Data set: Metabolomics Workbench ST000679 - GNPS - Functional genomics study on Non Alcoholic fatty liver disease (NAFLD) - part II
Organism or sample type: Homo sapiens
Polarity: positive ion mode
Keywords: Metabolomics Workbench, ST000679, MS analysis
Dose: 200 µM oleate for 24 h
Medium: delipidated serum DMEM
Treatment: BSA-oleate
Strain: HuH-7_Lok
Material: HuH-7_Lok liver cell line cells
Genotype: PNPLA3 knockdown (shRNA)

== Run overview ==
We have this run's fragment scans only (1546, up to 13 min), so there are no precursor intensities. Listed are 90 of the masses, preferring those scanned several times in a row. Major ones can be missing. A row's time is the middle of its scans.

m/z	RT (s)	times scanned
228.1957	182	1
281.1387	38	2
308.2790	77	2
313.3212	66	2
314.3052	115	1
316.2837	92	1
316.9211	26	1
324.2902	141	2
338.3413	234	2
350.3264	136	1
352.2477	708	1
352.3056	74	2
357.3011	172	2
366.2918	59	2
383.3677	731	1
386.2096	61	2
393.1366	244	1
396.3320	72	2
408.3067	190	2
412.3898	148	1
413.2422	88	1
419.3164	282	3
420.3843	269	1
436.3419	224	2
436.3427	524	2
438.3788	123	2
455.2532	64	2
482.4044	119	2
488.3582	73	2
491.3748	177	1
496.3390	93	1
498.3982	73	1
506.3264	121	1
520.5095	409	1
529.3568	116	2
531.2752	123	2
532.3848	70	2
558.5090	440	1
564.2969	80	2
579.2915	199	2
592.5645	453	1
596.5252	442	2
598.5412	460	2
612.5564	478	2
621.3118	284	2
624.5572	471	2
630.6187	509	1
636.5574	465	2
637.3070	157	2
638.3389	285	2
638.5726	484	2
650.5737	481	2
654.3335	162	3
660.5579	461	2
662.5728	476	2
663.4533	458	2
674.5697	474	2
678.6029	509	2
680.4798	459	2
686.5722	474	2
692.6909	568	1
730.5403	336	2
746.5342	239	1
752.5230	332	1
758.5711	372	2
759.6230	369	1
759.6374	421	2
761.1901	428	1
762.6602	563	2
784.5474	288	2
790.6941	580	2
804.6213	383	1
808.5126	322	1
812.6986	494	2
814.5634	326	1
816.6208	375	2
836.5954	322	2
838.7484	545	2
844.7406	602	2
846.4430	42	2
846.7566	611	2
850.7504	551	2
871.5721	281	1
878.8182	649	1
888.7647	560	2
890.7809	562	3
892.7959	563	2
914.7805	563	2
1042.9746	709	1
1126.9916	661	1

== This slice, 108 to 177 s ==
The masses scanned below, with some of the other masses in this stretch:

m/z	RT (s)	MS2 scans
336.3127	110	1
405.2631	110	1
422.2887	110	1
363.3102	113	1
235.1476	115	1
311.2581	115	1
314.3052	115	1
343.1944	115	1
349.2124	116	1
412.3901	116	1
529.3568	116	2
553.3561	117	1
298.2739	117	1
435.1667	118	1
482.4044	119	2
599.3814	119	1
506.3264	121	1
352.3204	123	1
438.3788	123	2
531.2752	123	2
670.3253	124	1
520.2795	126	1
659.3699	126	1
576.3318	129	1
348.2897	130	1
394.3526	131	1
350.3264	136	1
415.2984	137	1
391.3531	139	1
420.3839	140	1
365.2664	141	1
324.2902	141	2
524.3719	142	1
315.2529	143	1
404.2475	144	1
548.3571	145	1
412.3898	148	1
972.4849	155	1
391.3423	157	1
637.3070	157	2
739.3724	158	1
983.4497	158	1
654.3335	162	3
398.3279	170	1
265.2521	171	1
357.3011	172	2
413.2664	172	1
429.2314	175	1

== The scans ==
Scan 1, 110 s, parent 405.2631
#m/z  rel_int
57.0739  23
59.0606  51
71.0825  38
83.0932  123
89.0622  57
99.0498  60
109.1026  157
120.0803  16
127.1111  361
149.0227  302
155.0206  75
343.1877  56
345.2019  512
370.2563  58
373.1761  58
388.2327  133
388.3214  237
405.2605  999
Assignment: Ion formula probably C24H37O5+. A better scan would help confirm this.

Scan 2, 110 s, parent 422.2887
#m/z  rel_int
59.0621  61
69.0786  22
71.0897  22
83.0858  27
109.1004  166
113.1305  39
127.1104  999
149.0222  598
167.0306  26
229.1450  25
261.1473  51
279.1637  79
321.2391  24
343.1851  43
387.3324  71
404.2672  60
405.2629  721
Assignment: Losses from the precursor: NH3 to 405.2629. Small ions: 109.1004 C8H13+. Formula: undetermined. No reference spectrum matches.

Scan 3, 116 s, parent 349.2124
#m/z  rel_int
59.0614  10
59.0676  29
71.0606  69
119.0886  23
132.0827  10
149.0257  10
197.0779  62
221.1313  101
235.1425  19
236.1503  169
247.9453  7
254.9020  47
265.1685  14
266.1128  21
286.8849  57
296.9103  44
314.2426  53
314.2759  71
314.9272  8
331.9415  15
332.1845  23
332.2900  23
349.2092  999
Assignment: Losses from the precursor: NH3 to 332.1845. Small ions: 71.0606 C3H7N2+. Formula: undetermined. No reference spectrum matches.

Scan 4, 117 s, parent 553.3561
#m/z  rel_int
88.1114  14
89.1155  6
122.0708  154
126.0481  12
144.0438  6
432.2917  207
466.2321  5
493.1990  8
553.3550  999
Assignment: Small ions: 122.0708 C6H8N3+, 88.1114 C5H14N+. Formula: undetermined. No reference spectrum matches.

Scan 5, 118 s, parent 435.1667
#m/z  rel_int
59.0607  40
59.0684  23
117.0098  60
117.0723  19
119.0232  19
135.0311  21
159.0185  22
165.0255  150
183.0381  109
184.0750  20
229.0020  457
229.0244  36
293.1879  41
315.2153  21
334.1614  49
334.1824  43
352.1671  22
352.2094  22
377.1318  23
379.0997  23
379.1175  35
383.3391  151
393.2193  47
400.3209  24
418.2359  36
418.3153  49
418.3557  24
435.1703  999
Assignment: Ion formula probably C19H33O7P2+. A better scan would help confirm this.

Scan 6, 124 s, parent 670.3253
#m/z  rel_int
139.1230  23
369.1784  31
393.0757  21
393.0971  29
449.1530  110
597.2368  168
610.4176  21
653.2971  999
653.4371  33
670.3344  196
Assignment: Losses from the precursor: NH3 to 653.2971. Tentative formulas, best first: C42H44N3O5+, score 0.10. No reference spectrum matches.

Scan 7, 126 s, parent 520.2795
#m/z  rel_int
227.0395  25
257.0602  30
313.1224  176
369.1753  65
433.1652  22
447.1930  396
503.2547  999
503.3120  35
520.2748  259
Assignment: Formula: undetermined. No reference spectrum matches.

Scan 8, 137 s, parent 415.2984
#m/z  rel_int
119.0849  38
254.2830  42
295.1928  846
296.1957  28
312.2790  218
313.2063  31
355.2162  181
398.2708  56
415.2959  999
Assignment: Tentative formulas, best first: C25H39N2O3+, score 0.26. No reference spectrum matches.

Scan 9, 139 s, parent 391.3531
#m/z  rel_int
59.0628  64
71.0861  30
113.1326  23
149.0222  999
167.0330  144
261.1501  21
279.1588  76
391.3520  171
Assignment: The ion is C21H47N2O4+. Another ion of the same compound would help confirm this.

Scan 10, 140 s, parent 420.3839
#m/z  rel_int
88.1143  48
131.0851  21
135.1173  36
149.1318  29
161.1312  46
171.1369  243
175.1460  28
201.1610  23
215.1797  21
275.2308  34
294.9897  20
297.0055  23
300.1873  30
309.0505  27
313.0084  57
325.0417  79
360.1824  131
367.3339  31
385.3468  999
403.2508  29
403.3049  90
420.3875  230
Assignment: Likely formula C27H46O2 ([M+NH4]+, ion C27H50NO2+).
Annotated peaks: m/z 171.1369 C10H19O2+; m/z 385.3468 C27H45O+; m/z 420.3875 precursor
Possible structures for C27H46O2 [M+NH4]+ (probability): 6% 15alpha-Hydroxycholestene, CC(C)CCCC(C)C1CC(O)C2=C3CCC4CC(O)CCC4(C)C3CCC21C; 6% 26-hydroxycholesterol, CC(CO)CCCC(C)C1CCC2C3CC=C4CC(O)CCC4(C)C3CCC12C; 6% 21-phenyl heneicosanoic acid, O=C(O)CCCCCCCCCCCCCCCCCCCCc1ccccc1; 82% not listed

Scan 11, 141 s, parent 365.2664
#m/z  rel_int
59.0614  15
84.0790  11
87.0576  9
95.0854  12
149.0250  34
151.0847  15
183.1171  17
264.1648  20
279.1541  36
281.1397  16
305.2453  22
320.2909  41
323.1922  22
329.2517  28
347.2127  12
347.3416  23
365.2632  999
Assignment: Losses from the precursor: C2H4O2 to 305.2453. Small ions: 95.0854 C7H11+. Formula: undetermined. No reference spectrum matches.

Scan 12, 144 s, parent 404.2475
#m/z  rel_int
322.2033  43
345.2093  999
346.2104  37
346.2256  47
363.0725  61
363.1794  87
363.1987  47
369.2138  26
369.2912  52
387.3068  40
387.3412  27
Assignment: Tentative formulas, best first: C20H38NO5S+, score 0.20. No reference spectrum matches.

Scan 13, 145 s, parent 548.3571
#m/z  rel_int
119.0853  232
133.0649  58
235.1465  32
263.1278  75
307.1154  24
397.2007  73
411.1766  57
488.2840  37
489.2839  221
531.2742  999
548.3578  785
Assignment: Losses from the precursor: C3H9N to 489.2839. Small ions: 119.0853 C9H11+. Formula: undetermined. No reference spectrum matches.

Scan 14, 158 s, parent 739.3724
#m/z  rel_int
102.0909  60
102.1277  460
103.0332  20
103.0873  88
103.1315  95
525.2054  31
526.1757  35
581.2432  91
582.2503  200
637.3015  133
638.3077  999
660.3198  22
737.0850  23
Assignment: Small ions: 103.0873 C4H11N2O+, 102.1277 C6H16N+. Tentative formulas, best first: C43H55N4O3S2+, score 0.15. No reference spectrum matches.

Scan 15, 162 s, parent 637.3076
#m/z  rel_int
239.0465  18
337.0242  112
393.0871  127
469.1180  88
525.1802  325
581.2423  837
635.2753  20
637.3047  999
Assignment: Ion formula probably C33H51O8P2+. Another ion of the same compound would help confirm this.
Annotated peaks: m/z 393.0871 C15H23O8P2+; m/z 469.1180 C21H27O8P2+; m/z 525.1802 C25H35O8P2+; m/z 581.2423 C29H43O8P2+; m/z 637.3047 precursor

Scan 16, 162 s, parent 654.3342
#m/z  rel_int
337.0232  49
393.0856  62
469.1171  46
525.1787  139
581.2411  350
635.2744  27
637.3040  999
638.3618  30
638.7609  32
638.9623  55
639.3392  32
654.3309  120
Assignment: Tentatively CC(C)(C)c1ccc(OP2(=O)OCC3(CO2)COP(=O)(Oc2ccc(C(C)(C)C)cc2C(C)(C)C)OC3)c(C(C)(C)C)c1 (C33H50O8P2, [M+NH4]+). A better scan would help confirm this.
Annotated peaks: m/z 337.0232 C11H15O8P2+; m/z 393.0856 C15H23O8P2+; m/z 469.1171 C21H27O8P2+; m/z 525.1787 C25H35O8P2+; m/z 581.2411 C29H43O8P2+; m/z 637.3040 C33H51O8P2+; m/z 654.3309 precursor
Possible structures for C33H50O8P2 [M+NH4]+ (probability): 57% CC(C)(C)c1ccc(OP2(=O)OCC3(CO2)COP(=O)(Oc2ccc(C(C)(C)C)cc2C(C)(C)C)OC3)c(C(C)(C)C)c1; 43% not listed

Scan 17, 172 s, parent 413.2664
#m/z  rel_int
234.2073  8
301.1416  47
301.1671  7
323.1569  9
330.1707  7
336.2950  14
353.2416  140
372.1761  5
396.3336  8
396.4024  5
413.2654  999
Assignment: Ion formula probably C24H38NaO4+. A better scan would help confirm this.

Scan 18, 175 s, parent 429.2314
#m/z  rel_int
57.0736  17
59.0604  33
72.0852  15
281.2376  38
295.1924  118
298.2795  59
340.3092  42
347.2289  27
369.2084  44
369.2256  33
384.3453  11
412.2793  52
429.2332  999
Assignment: Losses from the precursor: C2H4O2 to 369.2084. Small ions: 59.0604 C2H7N2+. Formula: undetermined. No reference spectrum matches.

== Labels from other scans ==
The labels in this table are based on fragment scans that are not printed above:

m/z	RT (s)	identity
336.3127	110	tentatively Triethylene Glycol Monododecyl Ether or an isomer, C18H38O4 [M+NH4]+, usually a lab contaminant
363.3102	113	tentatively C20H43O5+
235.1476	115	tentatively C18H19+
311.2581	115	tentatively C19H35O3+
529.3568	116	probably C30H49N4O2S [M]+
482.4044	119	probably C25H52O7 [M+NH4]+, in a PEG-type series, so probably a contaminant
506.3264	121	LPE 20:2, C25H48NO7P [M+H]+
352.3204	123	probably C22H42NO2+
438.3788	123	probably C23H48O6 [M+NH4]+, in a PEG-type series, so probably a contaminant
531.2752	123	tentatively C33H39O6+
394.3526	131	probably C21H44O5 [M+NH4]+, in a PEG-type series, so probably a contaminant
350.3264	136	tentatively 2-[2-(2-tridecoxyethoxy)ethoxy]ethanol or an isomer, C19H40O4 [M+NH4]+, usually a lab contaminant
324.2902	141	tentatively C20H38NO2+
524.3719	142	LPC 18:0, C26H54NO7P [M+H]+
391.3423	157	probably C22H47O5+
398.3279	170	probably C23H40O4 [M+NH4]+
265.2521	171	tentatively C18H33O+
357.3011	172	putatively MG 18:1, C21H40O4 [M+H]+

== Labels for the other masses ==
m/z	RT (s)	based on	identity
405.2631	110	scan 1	tentatively C24H37O5+
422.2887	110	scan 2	unassigned
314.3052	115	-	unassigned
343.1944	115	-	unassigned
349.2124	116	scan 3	unassigned
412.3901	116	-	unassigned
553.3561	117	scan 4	unassigned
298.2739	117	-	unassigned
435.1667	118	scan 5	tentatively C19H33O7P2+
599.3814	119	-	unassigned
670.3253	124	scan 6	unassigned
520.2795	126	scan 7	unassigned
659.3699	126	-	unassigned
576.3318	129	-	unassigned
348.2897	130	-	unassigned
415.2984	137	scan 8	unassigned
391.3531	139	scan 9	probably C21H47N2O4+
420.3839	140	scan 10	probably C27H46O2 [M+NH4]+
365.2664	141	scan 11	unassigned
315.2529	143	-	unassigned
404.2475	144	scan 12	unassigned
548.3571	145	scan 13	unassigned
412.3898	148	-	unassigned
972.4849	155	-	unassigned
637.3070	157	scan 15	tentatively C33H51O8P2+
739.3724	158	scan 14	unassigned
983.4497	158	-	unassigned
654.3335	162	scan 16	tentatively CC(C)(C)c1ccc(OP2(=O)OCC3(CO2)COP(=O)(Oc2ccc(C(C)(C)C)cc2C(C)(C)C)OC3)c(C(C)(C)C)c1, C33H50O8P2 [M+NH4]+, usually a lab contaminant
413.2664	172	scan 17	tentatively C24H38NaO4+
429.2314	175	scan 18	unassigned